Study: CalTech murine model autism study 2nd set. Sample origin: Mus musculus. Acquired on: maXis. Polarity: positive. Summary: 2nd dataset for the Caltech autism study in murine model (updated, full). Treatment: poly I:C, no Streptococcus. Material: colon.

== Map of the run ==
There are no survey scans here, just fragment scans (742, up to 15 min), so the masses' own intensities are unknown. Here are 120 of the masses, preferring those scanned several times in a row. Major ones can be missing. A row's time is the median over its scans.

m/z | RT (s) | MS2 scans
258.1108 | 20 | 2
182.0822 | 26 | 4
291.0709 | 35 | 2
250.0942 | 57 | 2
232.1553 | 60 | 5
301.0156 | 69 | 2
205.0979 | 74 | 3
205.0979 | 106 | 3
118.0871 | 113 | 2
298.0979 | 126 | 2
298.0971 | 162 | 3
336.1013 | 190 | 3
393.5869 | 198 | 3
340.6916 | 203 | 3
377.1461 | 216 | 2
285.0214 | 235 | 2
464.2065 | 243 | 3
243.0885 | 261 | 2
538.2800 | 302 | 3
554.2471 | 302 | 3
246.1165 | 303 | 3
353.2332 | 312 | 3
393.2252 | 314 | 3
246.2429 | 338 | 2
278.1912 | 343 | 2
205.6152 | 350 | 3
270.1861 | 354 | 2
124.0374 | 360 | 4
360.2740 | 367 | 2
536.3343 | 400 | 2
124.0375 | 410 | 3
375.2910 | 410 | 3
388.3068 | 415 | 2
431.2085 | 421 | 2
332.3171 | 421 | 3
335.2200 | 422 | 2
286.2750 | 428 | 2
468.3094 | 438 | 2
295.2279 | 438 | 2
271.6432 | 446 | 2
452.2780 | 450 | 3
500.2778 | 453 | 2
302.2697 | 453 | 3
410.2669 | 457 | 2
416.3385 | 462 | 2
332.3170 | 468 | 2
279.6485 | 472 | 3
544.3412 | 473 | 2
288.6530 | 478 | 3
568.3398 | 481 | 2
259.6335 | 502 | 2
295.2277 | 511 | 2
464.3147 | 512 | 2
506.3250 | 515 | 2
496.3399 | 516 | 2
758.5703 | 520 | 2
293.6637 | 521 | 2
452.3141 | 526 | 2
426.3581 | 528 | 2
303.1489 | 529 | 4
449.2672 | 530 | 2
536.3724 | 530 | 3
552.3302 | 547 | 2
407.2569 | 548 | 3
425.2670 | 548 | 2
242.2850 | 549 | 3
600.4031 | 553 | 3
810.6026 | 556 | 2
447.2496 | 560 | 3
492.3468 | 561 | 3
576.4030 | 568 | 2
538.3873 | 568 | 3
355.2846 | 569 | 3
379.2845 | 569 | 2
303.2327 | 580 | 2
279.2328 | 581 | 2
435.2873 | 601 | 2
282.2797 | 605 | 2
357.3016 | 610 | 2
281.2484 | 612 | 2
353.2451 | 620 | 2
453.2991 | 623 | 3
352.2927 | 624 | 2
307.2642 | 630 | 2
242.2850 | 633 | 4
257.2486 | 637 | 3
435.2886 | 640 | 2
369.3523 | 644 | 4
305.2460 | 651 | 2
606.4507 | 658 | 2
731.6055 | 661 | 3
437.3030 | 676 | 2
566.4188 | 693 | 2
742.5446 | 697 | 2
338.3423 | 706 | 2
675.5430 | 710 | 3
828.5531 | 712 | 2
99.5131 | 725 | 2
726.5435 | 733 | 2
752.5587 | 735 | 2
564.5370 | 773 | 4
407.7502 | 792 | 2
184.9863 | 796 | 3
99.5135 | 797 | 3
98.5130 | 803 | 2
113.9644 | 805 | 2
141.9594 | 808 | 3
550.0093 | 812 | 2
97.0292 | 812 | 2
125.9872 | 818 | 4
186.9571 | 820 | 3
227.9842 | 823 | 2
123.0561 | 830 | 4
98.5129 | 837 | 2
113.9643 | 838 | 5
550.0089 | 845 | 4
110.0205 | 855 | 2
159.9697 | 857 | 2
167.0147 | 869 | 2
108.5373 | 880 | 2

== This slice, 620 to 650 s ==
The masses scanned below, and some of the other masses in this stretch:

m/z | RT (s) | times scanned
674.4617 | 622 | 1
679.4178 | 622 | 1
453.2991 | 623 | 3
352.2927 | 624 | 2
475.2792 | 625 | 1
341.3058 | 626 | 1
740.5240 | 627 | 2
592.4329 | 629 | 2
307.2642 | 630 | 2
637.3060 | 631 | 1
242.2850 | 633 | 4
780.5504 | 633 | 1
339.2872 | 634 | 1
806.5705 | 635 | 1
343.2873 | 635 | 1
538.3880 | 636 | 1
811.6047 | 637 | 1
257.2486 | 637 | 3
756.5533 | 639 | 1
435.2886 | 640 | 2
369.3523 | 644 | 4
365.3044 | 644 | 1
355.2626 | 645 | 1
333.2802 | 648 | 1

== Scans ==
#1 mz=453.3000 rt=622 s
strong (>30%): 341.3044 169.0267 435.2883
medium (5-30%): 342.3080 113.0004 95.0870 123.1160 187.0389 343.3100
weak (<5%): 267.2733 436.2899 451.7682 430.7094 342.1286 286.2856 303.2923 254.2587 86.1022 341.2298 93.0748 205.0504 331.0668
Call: C22H46O7P+; most likely C22H45O7P as [M+H]+. No structure assigned. Class: Glycerophospholipids.
Possible structures for C22H45O7P [M+H]+ (probability):
- CCCCCCCCCCCCCCCCCC(=O)OCC(O)COP(=O)(O)OC (53%)
- CCCCCCCCCCCCCCCCCC(=O)OC(CO)COP(=O)(O)OC (in silico) (3%)
- something else (44%)
Assigned peaks:
- 435.2883 C22H44O6P+ (H2O lost)
- 341.3044 C21H41O3+ (CH5O4P lost)
- 169.0267 C4H10O5P+
- 113.0004 CH6O4P+
- 95.0870 C7H11+

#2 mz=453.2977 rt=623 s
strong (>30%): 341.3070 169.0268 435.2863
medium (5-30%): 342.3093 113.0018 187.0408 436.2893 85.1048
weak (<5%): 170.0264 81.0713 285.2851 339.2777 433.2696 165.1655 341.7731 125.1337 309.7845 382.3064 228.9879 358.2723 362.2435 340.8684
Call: C22H46O7P+; most likely C22H45O7P as [M+H]+. No structure assigned. Class: Glycerophospholipids.
Possible structures for C22H45O7P [M+H]+ (probability):
- CCCCCCCCCCCCCCCCCC(=O)OCC(O)COP(=O)(O)OC (54%)
- CCCCCCCCCCCCCCCCCC(=O)OC(CO)COP(=O)(O)OC (in silico) (3%)
- something else (43%)
Assigned peaks:
- 435.2863 C22H44O6P+ (H2O lost)
- 341.3070 C21H41O3+ (CH5O4P lost)
- 169.0268 C4H10O5P+

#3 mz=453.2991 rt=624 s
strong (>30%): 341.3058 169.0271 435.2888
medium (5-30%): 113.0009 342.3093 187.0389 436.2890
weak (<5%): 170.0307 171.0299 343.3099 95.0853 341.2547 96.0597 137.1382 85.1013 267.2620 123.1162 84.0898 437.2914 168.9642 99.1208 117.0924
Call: C22H46O7P+; most likely C22H45O7P as [M+H]+. No structure assigned. Class: Glycerophospholipids.
Possible structures for C22H45O7P [M+H]+ (probability):
- CCCCCCCCCCCCCCCCCC(=O)OCC(O)COP(=O)(O)OC (54%)
- CCCCCCCCCCCCCCCCCC(=O)OC(CO)COP(=O)(O)OC (in silico) (3%)
- something else (43%)
Assigned peaks:
- 435.2888 C22H44O6P+ (H2O lost)
- 341.3058 C21H41O3+ (CH5O4P lost)
- 169.0271 C4H10O5P+
- 113.0009 CH6O4P+

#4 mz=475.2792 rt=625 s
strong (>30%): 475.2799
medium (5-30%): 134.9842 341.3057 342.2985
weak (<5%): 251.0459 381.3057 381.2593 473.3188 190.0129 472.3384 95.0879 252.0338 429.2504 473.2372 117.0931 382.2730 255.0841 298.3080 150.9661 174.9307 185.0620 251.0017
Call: Elutes with scan 1, and the two masses fit one molecule, C22H45O7P, as [M+H]+ there and [M+Na]+ here. That would make the ion C22H45NaO7P+.
Possible structures for C22H45O7P [M+Na]+ (probability):
- CCCCCCCCCCCCCCCCCC(=O)OCC(O)COP(=O)(O)OC (46%)
- something else (54%)
Assigned peaks:
- 475.2799 C22H45NaO7P+ (precursor)
- 381.2593 C22H38O3P+
- 341.3057 C21H41O3+ (CH4NaO4P lost)
- 134.9842 C3H4O4P+

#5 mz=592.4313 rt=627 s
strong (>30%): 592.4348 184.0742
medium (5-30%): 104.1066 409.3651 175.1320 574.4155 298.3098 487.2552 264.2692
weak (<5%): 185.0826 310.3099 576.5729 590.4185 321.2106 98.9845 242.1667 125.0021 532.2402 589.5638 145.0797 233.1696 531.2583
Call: Level 3: LPC 23:1 | C31H62NO7P | [M+H]+. Double-bond position and branching are not determined.
Assigned peaks:
- 592.4348 C31H63NO7P+ (precursor)
- 310.3099 C20H40NO+
- 298.3098 C19H40NO+
- 264.2692 C18H34N+
- 185.0826 C9H13O4+
- 184.0742 C5H15NO4P+
- 104.1066 C5H14NO+
- 98.9845 H4O4P+

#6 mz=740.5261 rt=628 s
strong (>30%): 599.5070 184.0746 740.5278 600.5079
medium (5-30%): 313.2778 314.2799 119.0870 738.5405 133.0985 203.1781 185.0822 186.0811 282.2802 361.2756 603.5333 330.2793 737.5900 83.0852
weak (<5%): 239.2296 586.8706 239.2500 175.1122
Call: The ion is C41H75NO8P+. Class: Glycerophospholipids.
Assigned peaks:
- 740.5278 C41H75NO8P+ (precursor)
- 603.5333 C39H71O4+ (C2H4NO4P lost)
- 599.5070 C39H67O4+ (C2H8NO4P lost)
- 361.2756 C23H37O3+
- 330.2793 C22H36NO+
- 313.2778 C22H35N+•
- 282.2802 C18H36NO+
- 185.0822 C9H13O4+
- 184.0746 C5H15NO4P+
- 119.0870 C9H11+
- 83.0852 C6H11+

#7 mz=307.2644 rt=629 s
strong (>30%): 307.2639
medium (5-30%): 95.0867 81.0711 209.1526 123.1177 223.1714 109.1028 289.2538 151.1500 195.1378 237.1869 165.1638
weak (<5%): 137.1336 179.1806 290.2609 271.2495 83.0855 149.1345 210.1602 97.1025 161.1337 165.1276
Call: A weak lead: FA 20:3, C20H34O2, [M+H]+.
Assigned peaks:
- 307.2639 C20H35O2+ (precursor)
- 290.2609 C20H34O+•
- 289.2538 C20H33O+ (H2O lost)
- 237.1869 C15H25O2+ (C5H10 lost)
- 223.1714 C14H23O2+ (C6H12 lost)
- 195.1378 C12H19O2+ (C8H16 lost)
- 179.1806 C13H23+ (C7H12O2 lost)
- 165.1638 C12H21+ (C8H14O2 lost)
- 165.1276 C11H17O+ (C9H18O lost)
- 161.1337 C12H17+ (C8H18O2 lost)
- 137.1336 C10H17+ (C10H18O2 lost)
- 123.1177 C9H15+ (C11H20O2 lost)
- 97.1025 C7H13+
- 95.0867 C7H11+
- 83.0855 C6H11+
- 81.0711 C6H9+

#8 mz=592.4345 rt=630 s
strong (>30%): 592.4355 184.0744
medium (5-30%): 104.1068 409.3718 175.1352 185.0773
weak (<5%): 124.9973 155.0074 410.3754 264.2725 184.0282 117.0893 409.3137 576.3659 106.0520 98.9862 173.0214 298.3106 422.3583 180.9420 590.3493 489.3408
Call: Lipid: LPC 23:1 (C31H62NO7P, [M+H]+).
Assigned peaks:
- 592.4355 C31H63NO7P+ (precursor)
- 184.0744 C5H15NO4P+
- 104.1068 C5H14NO+

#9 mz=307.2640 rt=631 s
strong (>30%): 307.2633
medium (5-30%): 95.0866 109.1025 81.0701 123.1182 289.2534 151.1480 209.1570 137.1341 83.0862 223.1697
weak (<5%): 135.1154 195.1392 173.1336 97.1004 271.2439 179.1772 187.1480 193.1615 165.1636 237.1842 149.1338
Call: C20H35O2+; most likely C20H34O2 as [M+H]+. No structure assigned.
Assigned peaks:
- 307.2633 C20H35O2+ (precursor)
- 289.2534 C20H33O+ (H2O lost)
- 271.2439 C20H31+ (2 H2O lost)
- 237.1842 C15H25O2+ (C5H10 lost)
- 223.1697 C14H23O2+ (C6H12 lost)
- 195.1392 C12H19O2+ (C8H16 lost)
- 165.1636 C12H21+ (C8H14O2 lost)
- 151.1480 C11H19+ (C9H16O2 lost)
- 149.1338 C11H17+ (C9H18O2 lost)
- 137.1341 C10H17+ (C10H18O2 lost)
- 123.1182 C9H15+ (C11H20O2 lost)
- 109.1025 C8H13+ (C12H22O2 lost)
- 97.1004 C7H13+
- 95.0866 C7H11+
- 83.0862 C6H11+
- 81.0701 C6H9+

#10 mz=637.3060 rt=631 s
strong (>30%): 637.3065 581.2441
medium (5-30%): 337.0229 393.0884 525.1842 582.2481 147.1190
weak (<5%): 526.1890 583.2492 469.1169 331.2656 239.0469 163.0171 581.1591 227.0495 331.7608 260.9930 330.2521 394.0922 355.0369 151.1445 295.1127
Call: Tentative composition C33H51O8P2+.
Possible structures for C33H50O8P2 [M+H]+ (probability):
- CC(C)(C)c1ccc(OP2(=O)OCC3(CO2)COP(=O)(Oc2ccc(C(C)(C)C)cc2C(C)(C)C)OC3)c(C(C)(C)C)c1 (28%)
- something else (72%)
Assigned peaks:
- 637.3065 C33H51O8P2+ (precursor)
- 581.2441 C29H43O8P2+ (C4H8 lost)
- 525.1842 C25H35O8P2+ (C8H16 lost)
- 469.1169 C21H27O8P2+ (C12H24 lost)
- 393.0884 C15H23O8P2+
- 331.2656 C22H35O2+
- 163.0171 C5H8O4P+

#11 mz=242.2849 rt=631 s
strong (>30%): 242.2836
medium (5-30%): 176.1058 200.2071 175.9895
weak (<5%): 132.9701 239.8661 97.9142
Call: Tentative composition C16H36N+.

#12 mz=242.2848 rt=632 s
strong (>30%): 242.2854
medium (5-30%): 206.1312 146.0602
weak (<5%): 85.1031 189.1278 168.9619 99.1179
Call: The ion is C16H36N+.

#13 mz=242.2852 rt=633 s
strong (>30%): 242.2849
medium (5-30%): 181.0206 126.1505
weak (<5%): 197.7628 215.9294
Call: Tentative composition C16H36N+.

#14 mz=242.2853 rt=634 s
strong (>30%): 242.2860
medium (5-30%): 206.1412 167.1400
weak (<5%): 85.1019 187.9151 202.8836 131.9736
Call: Tentative composition C16H36N+.

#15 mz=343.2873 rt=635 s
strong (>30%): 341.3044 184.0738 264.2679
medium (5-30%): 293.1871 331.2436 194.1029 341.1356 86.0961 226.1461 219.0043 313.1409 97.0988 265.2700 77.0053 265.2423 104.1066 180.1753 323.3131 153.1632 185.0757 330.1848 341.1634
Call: Fragments with one fitting formula: 153.1632 C11H21+, 104.1066 C5H14NO+, 86.0961 C5H12N+.

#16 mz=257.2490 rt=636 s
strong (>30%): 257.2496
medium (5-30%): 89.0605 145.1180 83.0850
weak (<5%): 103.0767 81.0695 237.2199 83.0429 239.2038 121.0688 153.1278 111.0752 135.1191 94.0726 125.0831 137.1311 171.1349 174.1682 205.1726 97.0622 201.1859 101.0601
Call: Tentative composition C16H33O2+.

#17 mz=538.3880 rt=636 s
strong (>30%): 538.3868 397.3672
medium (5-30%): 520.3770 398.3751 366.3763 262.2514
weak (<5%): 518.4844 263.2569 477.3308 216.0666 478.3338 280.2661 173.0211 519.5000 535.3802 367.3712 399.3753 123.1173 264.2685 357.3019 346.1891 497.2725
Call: Fragments are those of a lysophosphatidylethanolamine. Mass fits LPE 22:0, C27H56NO7P, as [M+H]+.
Assigned peaks:
- 538.3868 C27H57NO7P+ (precursor)
- 520.3770 C27H55NO6P+ (H2O lost)
- 478.3338 C24H49NO6P+ (C3H8O lost)
- 397.3672 C25H49O3+ (C2H8NO4P lost)
- 366.3763 C24H48NO+ (C3H9O6P lost)
- 280.2661 C18H34NO+
- 173.0211 C3H10O6P+

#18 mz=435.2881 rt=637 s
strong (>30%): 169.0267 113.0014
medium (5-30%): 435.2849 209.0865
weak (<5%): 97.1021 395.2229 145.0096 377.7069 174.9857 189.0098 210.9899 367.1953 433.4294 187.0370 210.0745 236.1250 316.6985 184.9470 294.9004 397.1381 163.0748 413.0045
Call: C22H44O6P+; most likely C22H43O6P as [M+H]+. No structure assigned. A better scan would help confirm this.
Possible structures for C22H43O6P [M+H]+ (probability):
- CCCCCCCCC=CCCCCCCC=COCC(O)COP(=O)(O)OC (in silico) (12%)
- something else (88%)
Assigned peaks:
- 435.2849 C22H44O6P+ (precursor)
- 169.0267 C4H10O5P+
- 97.1021 C7H13+

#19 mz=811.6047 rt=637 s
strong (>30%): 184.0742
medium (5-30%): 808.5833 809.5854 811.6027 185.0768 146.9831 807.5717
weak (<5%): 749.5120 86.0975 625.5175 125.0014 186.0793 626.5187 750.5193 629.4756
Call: Probably PC 38:4, C46H84NO8P, as [M+H]+. The selected precursor is its M+1 isotope peak.

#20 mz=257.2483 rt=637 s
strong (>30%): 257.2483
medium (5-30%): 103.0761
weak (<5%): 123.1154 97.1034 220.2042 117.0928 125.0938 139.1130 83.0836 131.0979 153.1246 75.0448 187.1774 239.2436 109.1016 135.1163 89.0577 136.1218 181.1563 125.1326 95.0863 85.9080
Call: The ion is C16H33O2+.

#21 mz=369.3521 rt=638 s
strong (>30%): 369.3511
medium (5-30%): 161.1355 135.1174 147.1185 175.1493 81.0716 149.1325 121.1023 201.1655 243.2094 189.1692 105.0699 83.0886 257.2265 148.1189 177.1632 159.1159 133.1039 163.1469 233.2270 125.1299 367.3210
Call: The ion is C27H45+.

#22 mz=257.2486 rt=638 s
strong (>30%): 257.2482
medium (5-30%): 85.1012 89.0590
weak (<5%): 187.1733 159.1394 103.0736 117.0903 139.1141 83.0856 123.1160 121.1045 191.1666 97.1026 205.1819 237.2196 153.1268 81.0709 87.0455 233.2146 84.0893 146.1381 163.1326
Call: The ion is C16H33O2+.

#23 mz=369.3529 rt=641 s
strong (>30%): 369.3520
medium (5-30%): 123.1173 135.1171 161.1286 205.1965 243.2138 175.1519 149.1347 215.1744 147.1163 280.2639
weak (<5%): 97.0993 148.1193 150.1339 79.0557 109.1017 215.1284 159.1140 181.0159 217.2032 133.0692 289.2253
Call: The ion is C27H45+. A better scan would help confirm this.

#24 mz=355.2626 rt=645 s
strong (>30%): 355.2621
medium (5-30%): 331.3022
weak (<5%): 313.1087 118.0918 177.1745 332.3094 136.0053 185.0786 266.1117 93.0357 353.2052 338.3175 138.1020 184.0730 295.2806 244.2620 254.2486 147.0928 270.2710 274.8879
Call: The ion is C22H36NaO2+. This ion alone may not settle the call.

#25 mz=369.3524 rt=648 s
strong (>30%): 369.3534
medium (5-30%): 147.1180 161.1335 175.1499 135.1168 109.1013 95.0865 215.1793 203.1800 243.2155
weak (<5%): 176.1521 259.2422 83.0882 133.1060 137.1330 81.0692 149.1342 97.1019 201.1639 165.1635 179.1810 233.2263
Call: The ion is C27H45+.
Assigned peaks:
- 369.3534 C27H45+ (precursor)
- 259.2422 C19H31+ (C8H14 lost)
- 233.2263 C17H29+ (C10H16 lost)
- 215.1793 C16H23+ (C11H22 lost)
- 203.1800 C15H23+ (C12H22 lost)
- 201.1639 C15H21+ (C12H24 lost)
- 179.1810 C13H23+ (C14H22 lost)
- 175.1499 C13H19+ (C14H26 lost)
- 165.1635 C12H21+
- 161.1335 C12H17+
- 149.1342 C11H17+
- 147.1180 C11H15+
- 137.1330 C10H17+
- 135.1168 C10H15+
- 109.1013 C8H13+
- 97.1019 C7H13+
- 95.0865 C7H11+
- 81.0692 C6H9+

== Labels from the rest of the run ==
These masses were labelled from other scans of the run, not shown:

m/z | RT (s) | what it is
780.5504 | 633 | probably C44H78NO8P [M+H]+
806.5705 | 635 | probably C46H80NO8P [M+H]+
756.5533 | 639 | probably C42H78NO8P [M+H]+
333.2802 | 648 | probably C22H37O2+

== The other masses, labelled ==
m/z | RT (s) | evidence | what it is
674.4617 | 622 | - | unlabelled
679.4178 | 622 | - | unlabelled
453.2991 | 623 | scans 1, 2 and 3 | probably C22H45O7P [M+H]+
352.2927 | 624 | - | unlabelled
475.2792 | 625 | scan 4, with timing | probably [M+Na]+ of the molecule that gives 453.2991 (C22H45O7P)
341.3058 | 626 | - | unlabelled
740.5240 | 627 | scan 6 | C41H75NO8P+
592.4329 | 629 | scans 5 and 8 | LPC 23:1, C31H62NO7P [M+H]+
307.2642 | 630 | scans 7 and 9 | tentatively FA 20:3, C20H34O2 [M+H]+
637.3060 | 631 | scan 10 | tentatively C33H51O8P2+
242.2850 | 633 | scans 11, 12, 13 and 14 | tentatively C16H36N+
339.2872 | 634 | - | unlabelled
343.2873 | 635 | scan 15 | unlabelled
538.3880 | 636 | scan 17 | LPE 22:0, C27H56NO7P [M+H]+
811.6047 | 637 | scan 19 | perhaps an isotope peak of C46H85NO8P+
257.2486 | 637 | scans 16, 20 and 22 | tentatively C16H33O2+
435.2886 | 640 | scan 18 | probably C22H43O6P [M+H]+
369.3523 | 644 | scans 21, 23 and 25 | probably C27H45+
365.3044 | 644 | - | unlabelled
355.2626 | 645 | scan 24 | probably C22H36NaO2+

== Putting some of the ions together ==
- At 623 s, 2 masses probably come from one molecule, C22H45O7P: 453.2991 [M+H]+ and 475.2792 [M+Na]+.